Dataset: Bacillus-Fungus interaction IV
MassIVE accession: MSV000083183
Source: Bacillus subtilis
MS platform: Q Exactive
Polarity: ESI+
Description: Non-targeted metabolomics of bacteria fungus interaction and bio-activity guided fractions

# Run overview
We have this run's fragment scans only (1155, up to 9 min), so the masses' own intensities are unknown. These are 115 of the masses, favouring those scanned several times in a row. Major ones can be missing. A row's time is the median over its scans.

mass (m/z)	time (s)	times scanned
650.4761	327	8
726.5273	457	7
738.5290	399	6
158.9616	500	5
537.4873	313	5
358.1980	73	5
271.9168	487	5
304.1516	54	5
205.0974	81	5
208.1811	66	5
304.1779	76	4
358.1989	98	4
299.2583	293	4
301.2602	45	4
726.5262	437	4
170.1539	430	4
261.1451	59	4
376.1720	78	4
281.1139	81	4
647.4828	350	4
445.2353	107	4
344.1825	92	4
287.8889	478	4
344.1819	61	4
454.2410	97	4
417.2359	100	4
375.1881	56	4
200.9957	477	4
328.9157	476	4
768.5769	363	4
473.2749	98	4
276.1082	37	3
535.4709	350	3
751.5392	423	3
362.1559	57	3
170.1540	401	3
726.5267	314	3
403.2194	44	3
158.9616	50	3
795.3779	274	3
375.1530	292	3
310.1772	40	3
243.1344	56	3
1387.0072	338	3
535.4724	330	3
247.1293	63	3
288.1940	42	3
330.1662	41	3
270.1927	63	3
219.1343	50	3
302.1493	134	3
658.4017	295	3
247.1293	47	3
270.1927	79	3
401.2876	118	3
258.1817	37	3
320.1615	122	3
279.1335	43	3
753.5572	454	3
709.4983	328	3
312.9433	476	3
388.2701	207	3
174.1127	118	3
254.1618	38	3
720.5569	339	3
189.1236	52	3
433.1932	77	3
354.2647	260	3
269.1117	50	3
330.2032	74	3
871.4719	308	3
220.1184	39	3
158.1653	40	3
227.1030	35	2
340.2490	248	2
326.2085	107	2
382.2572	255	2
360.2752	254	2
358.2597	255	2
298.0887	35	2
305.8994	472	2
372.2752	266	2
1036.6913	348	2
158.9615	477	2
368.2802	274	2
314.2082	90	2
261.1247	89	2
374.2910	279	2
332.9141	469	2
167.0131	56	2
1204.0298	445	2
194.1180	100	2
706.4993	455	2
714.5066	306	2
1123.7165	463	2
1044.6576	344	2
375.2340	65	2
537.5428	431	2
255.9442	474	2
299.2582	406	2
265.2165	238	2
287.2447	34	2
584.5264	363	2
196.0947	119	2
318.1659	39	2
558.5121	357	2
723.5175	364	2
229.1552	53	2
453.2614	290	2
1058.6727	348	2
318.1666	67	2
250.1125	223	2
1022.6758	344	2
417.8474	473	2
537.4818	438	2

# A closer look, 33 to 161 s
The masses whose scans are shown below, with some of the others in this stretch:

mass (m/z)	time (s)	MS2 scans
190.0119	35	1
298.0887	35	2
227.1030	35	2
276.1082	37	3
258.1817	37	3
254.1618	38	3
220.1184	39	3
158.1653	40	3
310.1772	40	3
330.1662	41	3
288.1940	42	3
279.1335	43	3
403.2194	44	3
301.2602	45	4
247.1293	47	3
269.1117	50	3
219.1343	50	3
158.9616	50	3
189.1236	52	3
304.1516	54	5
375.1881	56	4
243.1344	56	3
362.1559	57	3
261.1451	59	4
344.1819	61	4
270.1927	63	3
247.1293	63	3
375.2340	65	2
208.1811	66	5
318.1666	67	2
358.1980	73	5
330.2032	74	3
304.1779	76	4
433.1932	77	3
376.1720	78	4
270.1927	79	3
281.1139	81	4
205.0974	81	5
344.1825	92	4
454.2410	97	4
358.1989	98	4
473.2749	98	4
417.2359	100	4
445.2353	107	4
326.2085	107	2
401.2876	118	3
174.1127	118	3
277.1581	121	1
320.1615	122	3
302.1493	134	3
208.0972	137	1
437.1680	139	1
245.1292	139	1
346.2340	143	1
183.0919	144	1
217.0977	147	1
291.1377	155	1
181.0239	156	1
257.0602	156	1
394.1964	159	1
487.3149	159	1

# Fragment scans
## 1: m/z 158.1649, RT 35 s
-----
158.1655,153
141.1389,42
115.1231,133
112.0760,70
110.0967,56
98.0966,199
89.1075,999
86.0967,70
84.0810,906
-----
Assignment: Ion C8H20N3+, likely [M+H]+ of C8H19N3; structure open.
Peak assignments: 158.1655 C8H20N3+ (precursor); 141.1389 C8H17N2+; 115.1231 C6H15N2+; 98.0966 C6H12N+; 89.1075 C4H13N2+; 86.0967 C5H12N+; 84.0810 C5H10N+

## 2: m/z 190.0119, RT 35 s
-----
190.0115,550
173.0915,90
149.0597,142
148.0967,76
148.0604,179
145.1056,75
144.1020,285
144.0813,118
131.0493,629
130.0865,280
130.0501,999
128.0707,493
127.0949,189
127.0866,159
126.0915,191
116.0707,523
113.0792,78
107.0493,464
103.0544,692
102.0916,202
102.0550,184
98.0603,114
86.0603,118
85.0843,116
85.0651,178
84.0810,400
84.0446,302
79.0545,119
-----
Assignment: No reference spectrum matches. Formula: undetermined.

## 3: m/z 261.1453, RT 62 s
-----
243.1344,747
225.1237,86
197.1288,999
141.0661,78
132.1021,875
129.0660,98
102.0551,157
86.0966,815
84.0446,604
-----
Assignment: Ion C11H21N2O5+, likely [M+H]+ of C11H20N2O5; structure open. Class: Carboxylic acids and derivatives.
Peak assignments: 243.1344 C11H19N2O4+; 225.1237 C11H17N2O3+; 197.1288 C10H17N2O2+; 141.0661 C6H9N2O2+; 132.1021 C6H14NO2+; 129.0660 C5H9N2O2+; 102.0551 C4H8NO2+; 86.0966 C5H12N+; 84.0446 C4H6NO+
Possible structures for C11H20N2O5 [M+H]+ (probability): 50% Glu-Leu, CC(C)CC(NC(=O)C(N)CCC(=O)O)C(=O)O; 4% glutamylisoleucine, CCC(C)C(NC(=O)C(N)CCC(=O)O)C(=O)O; 46% other

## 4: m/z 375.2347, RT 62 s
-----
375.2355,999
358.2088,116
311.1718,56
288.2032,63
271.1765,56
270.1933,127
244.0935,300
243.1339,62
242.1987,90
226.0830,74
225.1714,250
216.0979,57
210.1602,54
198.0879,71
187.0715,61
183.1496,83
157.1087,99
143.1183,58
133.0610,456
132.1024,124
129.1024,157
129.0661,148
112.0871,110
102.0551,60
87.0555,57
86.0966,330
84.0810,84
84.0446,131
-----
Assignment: Ion formula probably C15H31N6O5+.
Peak assignments: 375.2355 C15H31N6O5+ (precursor); 358.2088 C15H28N5O5+; 311.1718 C14H23N4O4+; 288.2032 C12H26N5O3+; 271.1765 C12H23N4O3+; 270.1933 C12H24N5O2+; 244.0935 C9H14N3O5+; 243.1339 C11H19N2O4+; 242.1987 C11H24N5O+; 226.0830 C11H14O5+•; 225.1714 C11H21N4O+; 216.0979 C8H14N3O4+; 210.1602 C11H20N3O+; 198.0879 C8H12N3O3+; 187.0715 C7H11N2O4+; 183.1496 C10H19N2O+; 157.1087 C6H13N4O+; 143.1183 C7H15N2O+; 133.0610 C4H9N2O3+; 132.1024 C6H14NO2+; 129.1024 C6H13N2O+; 129.0661 C5H9N2O2+; 112.0871 C5H10N3+; 102.0551 C4H8NO2+; 87.0555 C3H7N2O+; 86.0966 C5H12N+; 84.0810 C5H10N+; 84.0446 C4H6NO+

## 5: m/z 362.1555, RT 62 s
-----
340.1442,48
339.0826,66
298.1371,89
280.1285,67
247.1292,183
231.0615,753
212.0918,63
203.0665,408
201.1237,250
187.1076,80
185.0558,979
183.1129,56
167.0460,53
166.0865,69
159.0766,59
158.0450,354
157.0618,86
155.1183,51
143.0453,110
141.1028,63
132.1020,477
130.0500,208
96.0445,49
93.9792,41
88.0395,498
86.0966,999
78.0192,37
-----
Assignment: Ion C14H24N3O8+, likely [M+H]+ of C14H23N3O8; structure open. Class: Polypeptides.
Peak assignments: 280.1285 C13H18N3O4+; 247.1292 C10H19N2O5+; 231.0615 C8H11N2O6+; 212.0918 C10H14NO4+; 203.0665 C7H11N2O5+; 201.1237 C9H17N2O3+; 187.1076 C8H15N2O3+; 185.0558 C7H9N2O4+; 183.1129 C9H15N2O2+; 167.0460 C7H7N2O3+; 166.0865 C9H12NO2+; 159.0766 C6H11N2O3+; 158.0450 C6H8NO4+; 157.0618 C6H9N2O3+; 155.1183 C8H15N2O+; 143.0453 C5H7N2O3+; 141.1028 C7H13N2O+; 132.1020 C6H14NO2+; 130.0500 C5H8NO3+; 96.0445 C5H6NO+; 88.0395 C3H6NO2+; 86.0966 C5H12N+
Possible structures for C14H23N3O8 [M+H]+ (probability): 14% Asp-Asp-Leu, CC(C)CC(NC(=O)C(CC(=O)O)NC(=O)C(N)CC(=O)O)C(=O)O; 13% Asp-Asp-Ile, CCC(C)C(NC(=O)C(CC(=O)O)NC(=O)C(N)CC(=O)O)C(=O)O; 73% other

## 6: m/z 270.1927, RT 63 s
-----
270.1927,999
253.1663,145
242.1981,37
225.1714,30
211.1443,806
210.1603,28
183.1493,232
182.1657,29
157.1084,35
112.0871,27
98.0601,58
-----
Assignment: The ion is C12H24N5O2+. Class: Carboxylic acids and derivatives.
Peak assignments: 270.1927 C12H24N5O2+ (precursor); 253.1663 C12H21N4O2+; 242.1981 C11H24N5O+; 211.1443 C11H19N2O2+; 183.1493 C10H19N2O+; 157.1084 C6H13N4O+; 98.0601 C5H8NO+

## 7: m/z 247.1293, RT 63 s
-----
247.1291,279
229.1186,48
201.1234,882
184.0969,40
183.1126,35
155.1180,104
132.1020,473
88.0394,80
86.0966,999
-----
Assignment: The ion is C10H19N2O5+. May be an in-source fragment.
Peak assignments: 247.1291 C10H19N2O5+ (precursor); 229.1186 C10H17N2O4+; 201.1234 C9H17N2O3+; 184.0969 C9H14NO3+; 155.1180 C8H15N2O+; 132.1020 C6H14NO2+; 88.0394 C3H6NO2+; 86.0966 C5H12N+

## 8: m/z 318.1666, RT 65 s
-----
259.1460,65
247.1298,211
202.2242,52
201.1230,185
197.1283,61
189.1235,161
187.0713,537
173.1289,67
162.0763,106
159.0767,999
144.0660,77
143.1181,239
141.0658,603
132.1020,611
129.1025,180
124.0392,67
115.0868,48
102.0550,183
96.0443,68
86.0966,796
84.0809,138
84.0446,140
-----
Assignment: Ion C13H24N3O6+, likely [M+H]+ of C13H23N3O6; structure open.
Peak assignments: 247.1298 C10H19N2O5+; 201.1230 C9H17N2O3+; 197.1283 C10H17N2O2+; 189.1235 C8H17N2O3+; 187.0713 C7H11N2O4+; 173.1289 C8H17N2O2+; 162.0763 C6H12NO4+; 159.0767 C6H11N2O3+; 144.0660 C6H10NO3+; 143.1181 C7H15N2O+; 141.0658 C6H9N2O2+; 132.1020 C6H14NO2+; 129.1025 C6H13N2O+; 124.0392 C6H6NO2+; 115.0868 C5H11N2O+; 102.0550 C4H8NO2+; 96.0443 C5H6NO+; 86.0966 C5H12N+; 84.0809 C5H10N+; 84.0446 C4H6NO+

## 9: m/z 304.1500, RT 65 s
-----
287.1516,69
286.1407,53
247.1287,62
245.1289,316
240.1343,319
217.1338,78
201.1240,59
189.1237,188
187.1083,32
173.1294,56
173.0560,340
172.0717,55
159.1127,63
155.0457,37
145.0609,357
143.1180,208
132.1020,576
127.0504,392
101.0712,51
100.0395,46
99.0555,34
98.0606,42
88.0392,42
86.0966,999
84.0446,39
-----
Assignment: Ion C12H22N3O6+, likely [M+H]+ of C12H21N3O6; structure open. Class: Polypeptides.
Peak assignments: 286.1407 C12H20N3O5+; 247.1287 C10H19N2O5+; 240.1343 C11H18N3O3+; 201.1240 C9H17N2O3+; 189.1237 C8H17N2O3+; 173.1294 C8H17N2O2+; 173.0560 C6H9N2O4+; 172.0717 C6H10N3O3+; 159.1127 C7H15N2O2+; 145.0609 C5H9N2O3+; 143.1180 C7H15N2O+; 132.1020 C6H14NO2+; 127.0504 C5H7N2O2+; 101.0712 C4H9N2O+; 100.0395 C4H6NO2+; 98.0606 C5H8NO+; 88.0392 C3H6NO2+; 86.0966 C5H12N+
Possible structures for C12H21N3O6 [M+H]+ (probability): 16% Asp-Gly-Leu, CC(C)CC(NC(=O)CNC(=O)C(N)CC(=O)O)C(=O)O; 9% Asp-Gly-Ile, CCC(C)C(NC(=O)CNC(=O)C(N)CC(=O)O)C(=O)O; 75% other

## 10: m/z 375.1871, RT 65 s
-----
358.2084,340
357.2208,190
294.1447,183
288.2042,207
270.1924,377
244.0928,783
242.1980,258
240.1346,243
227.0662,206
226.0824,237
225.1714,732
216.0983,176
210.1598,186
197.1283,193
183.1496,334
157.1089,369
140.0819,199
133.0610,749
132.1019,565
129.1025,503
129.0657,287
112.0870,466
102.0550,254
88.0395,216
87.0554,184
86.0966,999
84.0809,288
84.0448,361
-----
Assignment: Ion C15H27N4O7+, likely [M+H]+ of C15H26N4O7; structure open.
Peak assignments: 294.1447 C14H20N3O4+; 244.0928 C9H14N3O5+; 240.1346 C11H18N3O3+; 227.0662 C9H11N2O5+; 226.0824 C9H12N3O4+; 225.1714 C11H21N4O+; 216.0983 C8H14N3O4+; 210.1598 C11H20N3O+; 197.1283 C10H17N2O2+; 183.1496 C10H19N2O+; 157.1089 C6H13N4O+; 140.0819 C6H10N3O+; 133.0610 C4H9N2O3+; 132.1019 C6H14NO2+; 129.1025 C6H13N2O+; 129.0657 C5H9N2O2+; 112.0870 C5H10N3+; 102.0550 C4H8NO2+; 88.0395 C3H6NO2+; 87.0554 C3H7N2O+; 86.0966 C5H12N+; 84.0809 C5H10N+; 84.0448 C4H6NO+

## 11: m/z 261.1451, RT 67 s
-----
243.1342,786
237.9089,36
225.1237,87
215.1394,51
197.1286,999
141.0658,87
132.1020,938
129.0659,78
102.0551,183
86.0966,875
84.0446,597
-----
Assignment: Ion C11H21N2O5+, likely [M+H]+ of C11H20N2O5; structure open. Class: Carboxylic acids and derivatives.
Peak assignments: 243.1342 C11H19N2O4+; 225.1237 C11H17N2O3+; 215.1394 C10H19N2O3+; 197.1286 C10H17N2O2+; 141.0658 C6H9N2O2+; 132.1020 C6H14NO2+; 129.0659 C5H9N2O2+; 102.0551 C4H8NO2+; 86.0966 C5H12N+; 84.0446 C4H6NO+
Possible structures for C11H20N2O5 [M+H]+ (probability): 50% Glu-Leu, CC(C)CC(NC(=O)C(N)CCC(=O)O)C(=O)O; 4% glutamylisoleucine, CCC(C)C(NC(=O)C(N)CCC(=O)O)C(=O)O; 46% other

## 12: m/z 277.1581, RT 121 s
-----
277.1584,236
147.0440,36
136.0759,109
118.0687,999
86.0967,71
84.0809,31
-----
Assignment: Formula C12H24N2O3S ([M+H]+), rings plus double bonds: 2. No structure assigned.
Peak assignments: 277.1584 C12H25N2O3S+ (precursor); 136.0759 C8H10NO+; 118.0687 C5H12NS+; 86.0967 C5H12N+

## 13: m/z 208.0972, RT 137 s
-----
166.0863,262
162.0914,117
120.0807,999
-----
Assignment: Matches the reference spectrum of N-acetylphenylalanine. Formula C11H13NO3, ion [M+H]+, structure CC(=O)NC(Cc1ccccc1)C(=O)O. Class: Carboxylic acids and derivatives.
Peak assignments: 166.0863 C9H12NO2+; 162.0914 C10H12NO+; 120.0807 C8H10N+ phenylalanine immonium

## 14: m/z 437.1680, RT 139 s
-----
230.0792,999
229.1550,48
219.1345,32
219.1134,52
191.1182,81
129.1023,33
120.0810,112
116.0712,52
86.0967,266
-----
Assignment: Comes out with scan 13, and the two masses fit one molecule, C11H13NO3, as [M+H]+ there and [2M+Na]+ here. Tentatively N-acetylphenylalanine, CC(=O)NC(Cc1ccccc1)C(=O)O (C11H13NO3, [2M+Na]+). This ion alone may not settle the call.
Peak assignments: 230.0792 C11H13NNaO3+; 229.1550 C11H21N2O3+; 219.1134 C12H15N2O2+; 191.1182 C11H15N2O+; 120.0810 C8H10N+; 116.0712 C5H10NO2+; 86.0967 C5H12N+

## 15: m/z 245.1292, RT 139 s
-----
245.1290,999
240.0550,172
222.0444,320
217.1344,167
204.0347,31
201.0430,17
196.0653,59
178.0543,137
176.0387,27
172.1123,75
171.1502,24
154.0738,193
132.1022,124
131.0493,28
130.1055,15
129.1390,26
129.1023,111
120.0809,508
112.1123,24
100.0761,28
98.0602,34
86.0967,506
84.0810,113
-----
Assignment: Tentatively cyclo(L-Phe-D-Pro), O=C1NC(Cc2ccccc2)C(=O)N2CCCC12 or a related isomer (C14H16N2O2, [M+H]+). Class: Carboxylic acids and derivatives.
Peak assignments: 245.1290 C14H17N2O2+ (precursor); 217.1344 C13H17N2O+; 172.1123 C12H14N+; 154.0738 C7H10N2O2+•; 131.0493 C9H7O+; 129.1023 C6H13N2O+; 120.0809 C8H10N+; 100.0761 C5H10NO+; 98.0602 C5H8NO+; 86.0967 C5H12N+; 84.0810 C5H10N+

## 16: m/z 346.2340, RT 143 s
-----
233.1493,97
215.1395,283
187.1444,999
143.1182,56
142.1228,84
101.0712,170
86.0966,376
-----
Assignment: Ion C16H32N3O5+, likely [M+H]+ of C16H31N3O5; structure open. Class: Polypeptides.
Peak assignments: 233.1493 C10H21N2O4+; 215.1395 C10H19N2O3+; 187.1444 C9H19N2O2+; 143.1182 C7H15N2O+; 142.1228 C8H16NO+; 101.0712 C4H9N2O+; 86.0966 C5H12N+
Possible structures for C16H31N3O5 [M+H]+ (probability): 13% Thr-Ile-Ile, CCC(C)C(NC(=O)C(NC(=O)C(N)C(C)O)C(C)CC)C(=O)O; 7% Thr-Ile-Leu, CCC(C)C(NC(=O)C(N)C(C)O)C(=O)NC(CC(C)C)C(=O)O; 5% Thr-Leu-Ile, CCC(C)C(NC(=O)C(CC(C)C)NC(=O)C(N)C(C)O)C(=O)O; 75% other

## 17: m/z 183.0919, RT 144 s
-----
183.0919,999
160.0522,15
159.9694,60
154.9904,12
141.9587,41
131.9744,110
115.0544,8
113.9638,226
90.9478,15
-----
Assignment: Ion formula probably C12H11N2+. This ion alone may not settle the call.

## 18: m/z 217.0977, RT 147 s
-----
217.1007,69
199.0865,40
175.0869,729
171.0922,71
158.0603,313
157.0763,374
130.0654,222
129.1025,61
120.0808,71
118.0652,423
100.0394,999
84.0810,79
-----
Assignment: Tentatively N-Acetyl-beta-oxotryptamine, CC(=O)NCC(=O)c1c[nH]c2ccccc12 (C12H12N2O2, [M+H]+).
Peak assignments: 175.0869 C10H11N2O+; 171.0922 C11H11N2+; 158.0603 C10H8NO+; 157.0763 C10H9N2+; 130.0654 C9H8N+; 120.0808 C8H10N+; 118.0652 C8H8N+; 100.0394 C4H6NO2+
Possible structures for C12H12N2O2 [M+H]+ (probability): 70% N-Acetyl-beta-oxotryptamine, CC(=O)NCC(=O)c1c[nH]c2ccccc12; 4% N-[(1S)-1-(1H-indol-3-yl)-2-oxoethyl]acetamide, CC(=O)NC(C=O)c1c[nH]c2ccccc12; 26% other

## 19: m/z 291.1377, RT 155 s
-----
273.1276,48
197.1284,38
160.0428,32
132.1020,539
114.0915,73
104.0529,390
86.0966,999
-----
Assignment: Ion C12H23N2O4S+, likely [M+H]+ of C12H22N2O4S; structure open. Class: Carboxylic acids and derivatives.
Peak assignments: 273.1276 C12H21N2O3S+; 132.1020 C6H14NO2+; 114.0915 C6H12NO+; 104.0529 C4H10NS+; 86.0966 C5H12N+
Possible structures for C12H22N2O4S [M+H]+ (probability): 15% CSCCC(NC=O)C(=O)NC(CC(C)C)C(=O)O; 4% CCC(C)C(NC(=O)C(CCSC)NC=O)C(=O)O (in silico); 81% other

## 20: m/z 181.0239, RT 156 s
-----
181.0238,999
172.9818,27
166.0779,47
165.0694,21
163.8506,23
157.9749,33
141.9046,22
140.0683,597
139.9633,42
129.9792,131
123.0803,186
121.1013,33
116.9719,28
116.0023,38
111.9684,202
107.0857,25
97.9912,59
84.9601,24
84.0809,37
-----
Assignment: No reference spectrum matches. Formula: undetermined.

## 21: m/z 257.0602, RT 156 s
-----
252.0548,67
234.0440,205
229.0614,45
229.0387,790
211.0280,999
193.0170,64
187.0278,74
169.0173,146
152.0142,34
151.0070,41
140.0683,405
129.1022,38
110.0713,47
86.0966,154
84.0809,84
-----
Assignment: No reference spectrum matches. Formula: undetermined. By mass alone: 84.0809 C5H10N+.

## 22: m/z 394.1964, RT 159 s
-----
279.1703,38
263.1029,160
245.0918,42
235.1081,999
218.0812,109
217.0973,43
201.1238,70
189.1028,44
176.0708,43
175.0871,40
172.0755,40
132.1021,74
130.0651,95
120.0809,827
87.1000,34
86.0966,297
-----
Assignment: Ion C19H28N3O6+, likely [M+H]+ of C19H27N3O6; structure open. Class: Polypeptides.
Peak assignments: 263.1029 C13H15N2O4+; 245.0918 C13H13N2O3+; 235.1081 C12H15N2O3+; 218.0812 C12H12NO3+; 217.0973 C12H13N2O2+; 201.1238 C9H17N2O3+; 189.1028 C11H13N2O+; 176.0708 C10H10NO2+; 175.0871 C10H11N2O+; 172.0755 C11H10NO+; 132.1021 C6H14NO2+; 130.0651 C9H8N+; 120.0809 C8H10N+; 86.0966 C5H12N+

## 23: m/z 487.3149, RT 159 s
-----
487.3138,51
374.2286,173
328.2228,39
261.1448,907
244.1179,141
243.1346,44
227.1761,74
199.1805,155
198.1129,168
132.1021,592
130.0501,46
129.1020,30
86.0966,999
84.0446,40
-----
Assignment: Ion formula probably C23H43N4O7+. This scan alone may not settle the call.
Peak assignments: 487.3138 C23H43N4O7+ (precursor); 374.2286 C17H32N3O6+; 261.1448 C11H21N2O5+; 244.1179 C11H18NO5+; 243.1346 C11H19N2O4+; 227.1761 C12H23N2O2+; 199.1805 C11H23N2O+; 198.1129 C10H16NO3+; 132.1021 C6H14NO2+; 130.0501 C5H8NO3+; 86.0966 C5H12N+

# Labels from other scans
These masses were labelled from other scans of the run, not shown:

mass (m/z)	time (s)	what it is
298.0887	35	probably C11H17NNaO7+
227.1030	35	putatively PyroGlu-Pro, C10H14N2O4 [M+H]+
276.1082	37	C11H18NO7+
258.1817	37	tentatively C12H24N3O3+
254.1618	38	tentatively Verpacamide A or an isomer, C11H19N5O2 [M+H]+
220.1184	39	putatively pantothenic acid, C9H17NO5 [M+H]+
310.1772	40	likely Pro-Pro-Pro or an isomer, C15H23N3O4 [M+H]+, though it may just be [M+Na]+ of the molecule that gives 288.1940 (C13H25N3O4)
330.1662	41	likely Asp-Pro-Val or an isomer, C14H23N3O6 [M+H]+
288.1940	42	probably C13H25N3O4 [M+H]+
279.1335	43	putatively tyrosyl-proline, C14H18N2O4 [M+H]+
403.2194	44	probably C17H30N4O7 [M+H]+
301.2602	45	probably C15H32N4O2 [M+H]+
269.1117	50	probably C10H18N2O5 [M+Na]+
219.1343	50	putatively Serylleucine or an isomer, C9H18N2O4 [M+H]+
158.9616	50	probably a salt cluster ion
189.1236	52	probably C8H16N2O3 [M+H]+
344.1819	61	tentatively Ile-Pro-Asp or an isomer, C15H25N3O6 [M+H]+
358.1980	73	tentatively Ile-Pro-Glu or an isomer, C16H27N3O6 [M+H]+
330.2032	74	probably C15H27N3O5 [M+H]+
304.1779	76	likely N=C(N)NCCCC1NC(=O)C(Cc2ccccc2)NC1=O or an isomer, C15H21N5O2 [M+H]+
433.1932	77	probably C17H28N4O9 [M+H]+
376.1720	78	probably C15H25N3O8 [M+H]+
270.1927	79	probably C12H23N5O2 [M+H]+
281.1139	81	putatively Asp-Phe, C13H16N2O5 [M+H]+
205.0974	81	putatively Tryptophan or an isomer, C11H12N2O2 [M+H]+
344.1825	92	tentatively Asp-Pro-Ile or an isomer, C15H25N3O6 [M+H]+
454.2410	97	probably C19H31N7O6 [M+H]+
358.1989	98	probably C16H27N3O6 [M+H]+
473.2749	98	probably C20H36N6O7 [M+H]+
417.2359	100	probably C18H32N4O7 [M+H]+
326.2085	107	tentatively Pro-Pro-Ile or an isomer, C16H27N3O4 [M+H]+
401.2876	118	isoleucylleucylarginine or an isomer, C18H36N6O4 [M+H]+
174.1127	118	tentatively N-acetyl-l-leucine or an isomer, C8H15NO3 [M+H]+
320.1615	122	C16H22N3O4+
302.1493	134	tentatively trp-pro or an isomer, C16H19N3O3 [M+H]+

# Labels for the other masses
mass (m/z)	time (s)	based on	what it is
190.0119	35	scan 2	unlabelled
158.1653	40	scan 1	probably C8H19N3 [M+H]+
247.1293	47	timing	probably [M+H]+ of the molecule that gives 269.1117 (C10H18N2O5)
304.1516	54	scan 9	probably C12H21N3O6 [M+H]+
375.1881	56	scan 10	probably C15H26N4O7 [M+H]+
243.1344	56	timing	probably [M+H-H2O]+ of the molecule that gives 261.1451 (C11H20N2O5)
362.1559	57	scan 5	probably C14H23N3O8 [M+H]+
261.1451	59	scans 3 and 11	probably C11H20N2O5 [M+H]+
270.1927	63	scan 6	C12H24N5O2+
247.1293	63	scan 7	C10H19N2O5+
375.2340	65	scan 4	tentatively C15H31N6O5+
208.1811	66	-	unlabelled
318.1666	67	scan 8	probably C13H23N3O6 [M+H]+
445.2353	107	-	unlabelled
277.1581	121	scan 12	probably C12H24N2O3S [M+H]+
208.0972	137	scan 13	putatively N-acetylphenylalanine, C11H13NO3 [M+H]+
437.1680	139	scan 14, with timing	probably [2M+Na]+ of the molecule that gives 208.0972 (putatively N-acetylphenylalanine)
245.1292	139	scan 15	tentatively cyclo(L-Phe-D-Pro) or an isomer, C14H16N2O2 [M+H]+
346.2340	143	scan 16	probably C16H31N3O5 [M+H]+
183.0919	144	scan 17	tentatively C12H11N2+
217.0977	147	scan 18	tentatively N-Acetyl-beta-oxotryptamine, C12H12N2O2 [M+H]+
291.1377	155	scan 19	probably C12H22N2O4S [M+H]+
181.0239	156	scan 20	unlabelled
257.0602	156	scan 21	unlabelled
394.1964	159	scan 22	probably C19H27N3O6 [M+H]+
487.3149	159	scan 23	tentatively C23H43N4O7+

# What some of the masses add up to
- At 50 s, 2 masses probably come from one molecule, C10H18N2O5: 269.1117 [M+Na]+ and 247.1293 [M+H]+.
- At 59 s, 2 masses probably come from one molecule, C11H20N2O5: 261.1451 [M+H]+ and 243.1344 [M+H-H2O]+.
- At 137 s, 2 masses probably come from one molecule, putatively N-acetylphenylalanine (C11H13NO3): 208.0972 [M+H]+ and 437.1680 [2M+Na]+.